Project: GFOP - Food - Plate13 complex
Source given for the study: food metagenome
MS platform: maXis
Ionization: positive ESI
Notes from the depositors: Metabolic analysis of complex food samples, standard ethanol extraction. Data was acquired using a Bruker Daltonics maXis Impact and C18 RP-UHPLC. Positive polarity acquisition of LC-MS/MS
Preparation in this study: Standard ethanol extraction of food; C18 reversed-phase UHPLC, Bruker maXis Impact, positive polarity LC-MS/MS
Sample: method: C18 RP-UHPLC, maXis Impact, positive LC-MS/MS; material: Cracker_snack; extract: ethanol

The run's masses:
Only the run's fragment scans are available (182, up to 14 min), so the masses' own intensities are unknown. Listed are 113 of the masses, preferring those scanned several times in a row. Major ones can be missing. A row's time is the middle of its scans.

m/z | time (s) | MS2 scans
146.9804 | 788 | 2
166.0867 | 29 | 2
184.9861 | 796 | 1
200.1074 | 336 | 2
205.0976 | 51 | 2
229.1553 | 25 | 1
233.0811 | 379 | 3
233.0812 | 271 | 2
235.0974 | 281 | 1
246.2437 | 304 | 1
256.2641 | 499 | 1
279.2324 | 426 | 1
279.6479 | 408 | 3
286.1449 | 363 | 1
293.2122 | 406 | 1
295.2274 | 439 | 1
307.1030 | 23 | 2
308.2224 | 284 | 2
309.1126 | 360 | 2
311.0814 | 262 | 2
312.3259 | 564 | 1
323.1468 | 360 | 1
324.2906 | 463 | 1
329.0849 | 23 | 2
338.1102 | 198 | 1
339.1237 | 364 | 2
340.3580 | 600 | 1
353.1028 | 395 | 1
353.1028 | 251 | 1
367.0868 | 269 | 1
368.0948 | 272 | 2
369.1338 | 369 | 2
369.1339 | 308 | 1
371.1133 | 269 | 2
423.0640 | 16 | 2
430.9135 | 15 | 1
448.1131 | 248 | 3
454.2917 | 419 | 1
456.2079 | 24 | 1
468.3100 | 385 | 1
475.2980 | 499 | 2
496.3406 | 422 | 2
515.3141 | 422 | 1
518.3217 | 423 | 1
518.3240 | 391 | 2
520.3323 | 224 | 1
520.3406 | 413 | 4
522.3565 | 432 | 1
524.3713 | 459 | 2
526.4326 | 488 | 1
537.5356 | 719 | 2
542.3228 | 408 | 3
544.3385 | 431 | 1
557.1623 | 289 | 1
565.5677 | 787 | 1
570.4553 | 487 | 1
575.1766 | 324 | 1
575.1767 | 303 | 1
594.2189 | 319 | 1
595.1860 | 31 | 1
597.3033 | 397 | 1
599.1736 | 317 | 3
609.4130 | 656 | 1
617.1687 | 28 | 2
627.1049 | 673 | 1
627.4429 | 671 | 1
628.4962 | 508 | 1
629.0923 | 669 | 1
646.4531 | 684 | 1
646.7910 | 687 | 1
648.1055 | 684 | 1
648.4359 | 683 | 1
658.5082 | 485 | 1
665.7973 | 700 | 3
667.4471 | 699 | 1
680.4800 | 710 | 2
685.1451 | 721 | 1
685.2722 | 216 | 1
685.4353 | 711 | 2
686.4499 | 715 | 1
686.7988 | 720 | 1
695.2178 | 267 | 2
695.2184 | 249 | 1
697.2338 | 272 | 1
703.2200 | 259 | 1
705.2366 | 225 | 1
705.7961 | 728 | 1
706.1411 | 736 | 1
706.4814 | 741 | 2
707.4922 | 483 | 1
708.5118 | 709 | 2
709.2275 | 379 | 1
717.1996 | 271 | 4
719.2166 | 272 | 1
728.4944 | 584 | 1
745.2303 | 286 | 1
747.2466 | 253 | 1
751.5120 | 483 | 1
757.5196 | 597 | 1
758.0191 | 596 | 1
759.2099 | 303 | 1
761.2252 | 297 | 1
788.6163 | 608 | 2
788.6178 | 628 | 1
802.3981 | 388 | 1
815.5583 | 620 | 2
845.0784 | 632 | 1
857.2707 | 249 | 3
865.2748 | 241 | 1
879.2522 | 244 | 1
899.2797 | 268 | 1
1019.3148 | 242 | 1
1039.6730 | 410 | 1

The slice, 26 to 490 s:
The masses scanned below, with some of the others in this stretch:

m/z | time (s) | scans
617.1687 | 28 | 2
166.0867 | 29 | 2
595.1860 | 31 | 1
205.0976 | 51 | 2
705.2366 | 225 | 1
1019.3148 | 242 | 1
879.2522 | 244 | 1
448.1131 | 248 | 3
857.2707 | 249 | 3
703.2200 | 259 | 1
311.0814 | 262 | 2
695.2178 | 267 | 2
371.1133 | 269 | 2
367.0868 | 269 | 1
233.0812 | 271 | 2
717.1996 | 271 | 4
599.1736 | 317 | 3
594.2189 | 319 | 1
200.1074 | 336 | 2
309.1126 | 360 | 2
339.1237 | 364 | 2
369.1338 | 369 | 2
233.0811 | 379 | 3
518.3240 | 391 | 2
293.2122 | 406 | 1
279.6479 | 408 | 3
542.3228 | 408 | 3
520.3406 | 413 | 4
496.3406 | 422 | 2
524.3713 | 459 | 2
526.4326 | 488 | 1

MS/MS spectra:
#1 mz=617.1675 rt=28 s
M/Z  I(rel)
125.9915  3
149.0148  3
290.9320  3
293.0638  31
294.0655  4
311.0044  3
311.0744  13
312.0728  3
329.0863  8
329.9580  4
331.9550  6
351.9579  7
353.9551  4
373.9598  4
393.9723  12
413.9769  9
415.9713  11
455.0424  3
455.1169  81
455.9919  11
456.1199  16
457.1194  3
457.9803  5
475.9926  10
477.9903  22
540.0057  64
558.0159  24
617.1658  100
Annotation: Precursor loses C6H10O5 to 455.1169, C12H20O10 to 293.0638.

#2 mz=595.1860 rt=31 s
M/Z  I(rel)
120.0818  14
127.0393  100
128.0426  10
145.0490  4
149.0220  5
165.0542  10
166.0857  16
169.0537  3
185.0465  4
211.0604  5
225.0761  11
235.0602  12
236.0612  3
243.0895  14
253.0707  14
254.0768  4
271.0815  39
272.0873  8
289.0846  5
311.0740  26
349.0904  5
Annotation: Precursor loses C12H20O10 to 271.0815. By mass alone: 120.0818 C8H10N+.

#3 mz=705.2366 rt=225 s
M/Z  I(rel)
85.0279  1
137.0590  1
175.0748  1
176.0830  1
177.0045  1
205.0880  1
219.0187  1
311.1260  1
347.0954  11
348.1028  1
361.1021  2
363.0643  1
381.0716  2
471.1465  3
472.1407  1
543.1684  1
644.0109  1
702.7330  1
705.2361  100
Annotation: Tentatively COc1cc(C2OCC3C(c4ccc(OC5OC(COC6OC(CO)C(O)C(O)C6O)C(O)C(O)C5O)c(OC)c4)OCC23)ccc1O or a related isomer (C32H42O16, [M+Na]+). Confidence 0.52. Class: Lignan glycosides.
Assigned peaks: 85.0279 = C4H5O2+ | 177.0045 = C5H5O7+ | 311.1260 = C17H20NaO4+ | 347.0954 = C12H20NaO10+ | 543.1684 = C22H32NaO14+ | 705.2361 = precursor

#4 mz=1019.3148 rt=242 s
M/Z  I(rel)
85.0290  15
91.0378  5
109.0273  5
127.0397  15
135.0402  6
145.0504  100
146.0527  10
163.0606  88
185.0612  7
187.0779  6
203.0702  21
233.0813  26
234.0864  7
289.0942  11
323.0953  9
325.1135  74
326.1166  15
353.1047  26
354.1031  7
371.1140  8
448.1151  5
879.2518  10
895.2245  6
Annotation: By mass alone: 127.0397 C6H7O3+, 85.0290 C4H5O2+.

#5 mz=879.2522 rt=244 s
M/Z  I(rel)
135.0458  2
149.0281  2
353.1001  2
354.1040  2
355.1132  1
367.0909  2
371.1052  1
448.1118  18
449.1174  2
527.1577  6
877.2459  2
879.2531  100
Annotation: Tentatively O=C(c1ccc2c(c1)OCO2)C1COC(c2ccc3c(c2)OCO3)C1COC1OC(CO)C(OC2OC(CO)C(OC3OC(CO)C(O)C(O)C3O)C(O)C2O)C(O)C1O or a related isomer (C38H48O22, [M+Na]+). This ion alone may not settle the call. Confidence 0.51.
Assigned peaks: 353.1001 = C18H18NaO6+ | 355.1132 = C27H15O+

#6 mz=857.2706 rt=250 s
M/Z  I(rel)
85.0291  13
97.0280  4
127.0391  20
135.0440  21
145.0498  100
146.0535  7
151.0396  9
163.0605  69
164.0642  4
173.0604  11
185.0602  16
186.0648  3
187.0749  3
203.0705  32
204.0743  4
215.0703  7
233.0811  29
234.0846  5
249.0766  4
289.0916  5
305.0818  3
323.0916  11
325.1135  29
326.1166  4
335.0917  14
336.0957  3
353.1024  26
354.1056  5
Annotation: Comes out with scan 5, and the two masses fit one molecule, C38H48O22, as [M+Na]+ there and [M+H]+ here. From this scan alone: Tentatively OCC1OC(OCC2OC(Oc3cc4c(cc3C3OCC5C(c6ccc7c(c6)OCO7)OCC35)OCO4)C(OC3OC(CO)C(O)C(O)C3O)C(O)C2O)C(O)C(O)C1O or a related isomer (C38H48O22, [M+H]+). Confidence 0.52.
Structure candidates for C38H48O22 [M+H]+, most likely first: OCC1OC(OCC2OC(Oc3cc4c(cc3C3OCC5C(c6ccc7c(c6)OCO7)OCC35)OCO4)C(OC3OC(CO)C(O)C(O)C3O)C(O)C2O)C(O)C(O)C1O, p=27% | OCC1OC(OCC2OC(Oc3cc4c(cc3C3OCC5C(c6ccc7c(c6)OCO7)OCC35)OCO4)C(O)C(OC3OC(CO)C(O)C(O)C3O)C2O)C(O)C(O)C1O, p=12% | OCC1OC(OCC2OC(OCC3OC(Oc4cc5c(cc4C4OCC6C(c7ccc8c(c7)OCO8)OCC46)OCO5)C(O)C(O)C3O)C(O)C(O)C2O)C(O)C(O)C1O, p=7% | none of these, p=54%
Assigned peaks: 85.0291 = C4H5O2+ | 97.0280 = C5H5O2+ | 127.0391 = C6H7O3+ | 135.0440 = C8H7O2+ | 145.0498 = C6H9O4+ | 151.0396 = C8H7O3+ | 163.0605 = C6H11O5+ | 173.0604 = C11H9O2+ | 185.0602 = C12H9O2+ | 203.0705 = C12H11O3+ | 215.0703 = C13H11O3+ | 233.0811 = C13H13O4+ | 289.0916 = C12H17O8+ | 323.0916 = C19H15O5+ | 325.1135 = C12H21O10+ | 335.0917 = C20H15O5+ | 353.1024 = C20H17O6+

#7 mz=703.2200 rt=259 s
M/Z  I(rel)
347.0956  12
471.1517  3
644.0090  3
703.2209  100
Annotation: Tentative composition C32H40NaO16+. Confidence 0.55.
Assigned peaks: 347.0956 = C12H20NaO10+ | 471.1517 = C21H27O12+ | 703.2209 = precursor

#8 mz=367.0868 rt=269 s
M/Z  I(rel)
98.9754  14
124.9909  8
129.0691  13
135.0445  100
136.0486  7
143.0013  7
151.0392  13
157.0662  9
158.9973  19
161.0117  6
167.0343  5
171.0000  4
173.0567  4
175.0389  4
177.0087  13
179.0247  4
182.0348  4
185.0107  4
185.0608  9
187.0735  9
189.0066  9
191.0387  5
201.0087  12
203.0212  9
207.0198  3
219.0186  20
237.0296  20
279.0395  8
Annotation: Reads as calcium adduct ion (CaC7H23N2O12+). Confidence 0.55.

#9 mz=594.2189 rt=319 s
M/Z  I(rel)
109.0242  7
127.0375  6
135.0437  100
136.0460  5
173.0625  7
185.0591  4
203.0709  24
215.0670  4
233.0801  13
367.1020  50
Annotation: Likely formula C28H32O13 ([M+NH4]+, ion C28H36NO13+). This ion alone may not settle the call. Confidence 0.83.
Assigned peaks: 135.0437 = C8H7O2+ | 203.0709 = C12H11O3+ | 367.1020 = C17H19O9+

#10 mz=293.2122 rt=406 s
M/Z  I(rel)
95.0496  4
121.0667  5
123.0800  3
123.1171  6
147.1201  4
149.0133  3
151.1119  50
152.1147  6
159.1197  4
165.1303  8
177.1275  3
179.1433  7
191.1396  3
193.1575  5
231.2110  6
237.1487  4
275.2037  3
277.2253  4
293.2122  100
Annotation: Composition C18H29O3+; not identified further. A better scan would help confirm this. Confidence 0.93.
Assigned peaks: 95.0496 = C6H7O+ | 123.0800 = C8H11O+ | 123.1171 = C9H15+ | 151.1119 = C10H15O+ | 177.1275 = C12H17O+ | 179.1433 = C12H19O+ | 231.2110 = C17H27+ (loss of CH2O3) | 237.1487 = C14H21O3+ (loss of C4H8) | 293.2122 = precursor

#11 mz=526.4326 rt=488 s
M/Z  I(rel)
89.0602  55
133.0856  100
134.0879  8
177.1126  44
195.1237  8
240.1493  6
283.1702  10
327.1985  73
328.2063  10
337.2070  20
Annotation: Tentative composition C27H60NO8+. This spectrum alone may not be enough to confirm it. Confidence 0.74.
Structure candidates for C27H56O8 [M+NH4]+, most likely first: CCCCCCCCCCCCCOCCOCCOCCOCCOCCOCCOCCO, p=11% | CC(C)CCCCCCCCCCOCCOCCOCCOCCOCCOCCOCCO, p=9% | none of these, p=80%
Assigned peaks: 195.1237 = C8H19O5+

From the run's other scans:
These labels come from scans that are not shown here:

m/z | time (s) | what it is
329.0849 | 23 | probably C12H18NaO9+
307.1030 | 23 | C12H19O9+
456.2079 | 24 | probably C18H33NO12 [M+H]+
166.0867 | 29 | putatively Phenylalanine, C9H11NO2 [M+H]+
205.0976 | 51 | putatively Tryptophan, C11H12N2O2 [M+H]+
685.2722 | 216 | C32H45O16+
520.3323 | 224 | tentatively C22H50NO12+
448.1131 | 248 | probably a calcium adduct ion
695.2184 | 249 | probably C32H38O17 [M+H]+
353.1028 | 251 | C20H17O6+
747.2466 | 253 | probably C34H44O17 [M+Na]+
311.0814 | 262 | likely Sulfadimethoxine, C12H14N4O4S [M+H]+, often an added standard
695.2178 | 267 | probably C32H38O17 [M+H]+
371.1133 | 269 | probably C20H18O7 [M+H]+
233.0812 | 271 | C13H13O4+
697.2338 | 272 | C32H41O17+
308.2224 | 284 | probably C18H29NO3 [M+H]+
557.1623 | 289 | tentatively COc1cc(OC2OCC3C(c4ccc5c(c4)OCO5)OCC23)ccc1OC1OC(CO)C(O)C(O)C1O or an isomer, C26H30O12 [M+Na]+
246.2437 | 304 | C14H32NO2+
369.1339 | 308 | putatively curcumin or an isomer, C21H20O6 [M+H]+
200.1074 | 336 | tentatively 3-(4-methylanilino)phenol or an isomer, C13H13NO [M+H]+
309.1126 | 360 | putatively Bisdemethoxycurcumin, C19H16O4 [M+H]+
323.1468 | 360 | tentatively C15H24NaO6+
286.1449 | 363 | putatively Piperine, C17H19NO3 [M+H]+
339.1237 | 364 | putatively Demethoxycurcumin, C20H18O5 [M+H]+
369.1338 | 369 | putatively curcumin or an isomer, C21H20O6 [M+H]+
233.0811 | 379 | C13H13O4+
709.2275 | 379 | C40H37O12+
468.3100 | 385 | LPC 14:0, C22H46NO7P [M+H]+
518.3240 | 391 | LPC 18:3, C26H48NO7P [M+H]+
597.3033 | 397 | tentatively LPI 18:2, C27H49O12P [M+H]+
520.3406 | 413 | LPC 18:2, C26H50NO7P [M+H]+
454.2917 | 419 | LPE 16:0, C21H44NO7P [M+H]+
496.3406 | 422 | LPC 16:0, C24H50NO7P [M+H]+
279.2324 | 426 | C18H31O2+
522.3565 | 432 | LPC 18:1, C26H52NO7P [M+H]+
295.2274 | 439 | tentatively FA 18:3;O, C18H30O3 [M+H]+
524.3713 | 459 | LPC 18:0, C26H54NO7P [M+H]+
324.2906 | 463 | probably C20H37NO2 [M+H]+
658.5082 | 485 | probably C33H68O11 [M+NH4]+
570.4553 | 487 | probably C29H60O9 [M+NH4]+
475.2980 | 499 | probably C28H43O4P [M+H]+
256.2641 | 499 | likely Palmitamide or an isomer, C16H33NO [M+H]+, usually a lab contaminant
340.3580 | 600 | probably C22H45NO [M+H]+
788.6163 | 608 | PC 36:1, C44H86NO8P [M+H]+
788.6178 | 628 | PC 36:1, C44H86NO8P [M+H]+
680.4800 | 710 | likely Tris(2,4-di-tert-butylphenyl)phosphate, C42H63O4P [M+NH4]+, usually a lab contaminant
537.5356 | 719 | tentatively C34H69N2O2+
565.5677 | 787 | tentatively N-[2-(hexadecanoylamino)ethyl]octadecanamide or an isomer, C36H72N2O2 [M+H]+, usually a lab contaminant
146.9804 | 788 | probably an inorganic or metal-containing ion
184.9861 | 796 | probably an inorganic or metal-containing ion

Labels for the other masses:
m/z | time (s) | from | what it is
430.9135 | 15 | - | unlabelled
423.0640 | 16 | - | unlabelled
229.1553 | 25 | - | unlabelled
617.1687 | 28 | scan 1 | unlabelled
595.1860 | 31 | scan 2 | unlabelled
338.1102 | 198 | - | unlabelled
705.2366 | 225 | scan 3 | tentatively COc1cc(C2OCC3C(c4ccc(OC5OC(COC6OC(CO)C(O)C(O)C6O)C(O)C(O)C5O)c(OC)c4)OCC23)ccc1O or an isomer, C32H42O16 [M+Na]+
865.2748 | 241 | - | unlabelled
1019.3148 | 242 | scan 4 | unlabelled
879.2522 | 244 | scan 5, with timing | tentatively O=C(c1ccc2c(c1)OCO2)C1COC(c2ccc3c(c2)OCO3)C1COC1OC(CO)C(OC2OC(CO)C(OC3OC(CO)C(O)C(O)C3O)C(O)C2O)C(O)C1O or an isomer, C38H48O22 [M+Na]+, though it may just be [M+Na]+ of the molecule that gives 857.2707 (C38H48O22)
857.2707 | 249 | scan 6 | tentatively OCC1OC(OCC2OC(Oc3cc4c(cc3C3OCC5C(c6ccc7c(c6)OCO7)OCC35)OCO4)C(OC3OC(CO)C(O)C(O)C3O)C(O)C2O)C(O)C(O)C1O or an isomer, C38H48O22 [M+H]+
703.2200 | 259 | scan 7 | tentatively C32H40NaO16+
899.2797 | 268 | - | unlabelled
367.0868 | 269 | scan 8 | probably a calcium adduct ion
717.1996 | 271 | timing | probably [M+Na]+ of the molecule that gives 695.2178 (C32H38O17)
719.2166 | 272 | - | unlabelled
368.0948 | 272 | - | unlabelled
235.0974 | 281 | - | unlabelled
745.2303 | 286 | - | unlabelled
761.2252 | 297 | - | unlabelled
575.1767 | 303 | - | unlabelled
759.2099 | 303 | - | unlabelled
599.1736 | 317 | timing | probably [M+Na]+ of the molecule that gives 594.2189 (C28H32O13)
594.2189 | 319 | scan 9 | probably C28H32O13 [M+NH4]+
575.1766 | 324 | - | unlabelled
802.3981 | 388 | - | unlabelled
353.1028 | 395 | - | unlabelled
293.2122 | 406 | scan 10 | probably C18H29O3+
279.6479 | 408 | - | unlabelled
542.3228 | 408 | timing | probably [M+Na]+ of the molecule that gives 520.3406 (LPC 18:2)
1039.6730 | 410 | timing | probably [2M+H]+ of the molecule that gives 520.3406 (LPC 18:2)
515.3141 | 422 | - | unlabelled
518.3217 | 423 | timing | probably [M+Na]+ of the molecule that gives 496.3406 (LPC 16:0)
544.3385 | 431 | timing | probably [M+Na]+ of the molecule that gives 522.3565 (LPC 18:1)
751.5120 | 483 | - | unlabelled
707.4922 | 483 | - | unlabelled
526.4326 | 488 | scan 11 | tentatively C27H60NO8+
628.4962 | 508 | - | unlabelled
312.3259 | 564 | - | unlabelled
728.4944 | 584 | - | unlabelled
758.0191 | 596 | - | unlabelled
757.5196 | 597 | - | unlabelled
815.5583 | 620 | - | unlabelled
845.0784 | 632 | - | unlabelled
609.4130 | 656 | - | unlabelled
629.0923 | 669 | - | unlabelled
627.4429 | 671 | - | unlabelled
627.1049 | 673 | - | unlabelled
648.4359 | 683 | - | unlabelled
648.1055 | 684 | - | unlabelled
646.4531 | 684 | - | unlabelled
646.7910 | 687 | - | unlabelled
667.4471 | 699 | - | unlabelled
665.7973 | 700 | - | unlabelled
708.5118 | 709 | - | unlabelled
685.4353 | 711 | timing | probably [M+Na]+ of the molecule that gives 680.4800 (likely Tris(2,4-di-tert-butylphenyl)phosphate), usually a lab contaminant
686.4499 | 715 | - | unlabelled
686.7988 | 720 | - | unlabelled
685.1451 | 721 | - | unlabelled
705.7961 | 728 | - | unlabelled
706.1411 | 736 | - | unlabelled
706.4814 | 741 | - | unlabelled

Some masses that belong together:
- At 267 s, 2 masses probably come from one molecule, C32H38O17: 695.2178 [M+H]+ and 717.1996 [M+Na]+.
- At 319 s, 2 masses probably come from one molecule, C28H32O13: 594.2189 [M+NH4]+ and 599.1736 [M+Na]+.
- At 413 s, 3 masses probably come from one molecule, LPC 18:2 (C26H50NO7P): 520.3406 [M+H]+, 542.3228 [M+Na]+ and 1039.6730 [2M+H]+.
- At 422 s, 2 masses probably come from one molecule, LPC 16:0 (C24H50NO7P): 496.3406 [M+H]+ and 518.3217 [M+Na]+.
- At 432 s, 2 masses probably come from one molecule, LPC 18:1 (C26H52NO7P): 522.3565 [M+H]+ and 544.3385 [M+Na]+.
- At 710 s, 2 masses probably come from one molecule, likely Tris(2,4-di-tert-butylphenyl)phosphate (C42H63O4P), usually a lab contaminant: 680.4800 [M+NH4]+ and 685.4353 [M+Na]+.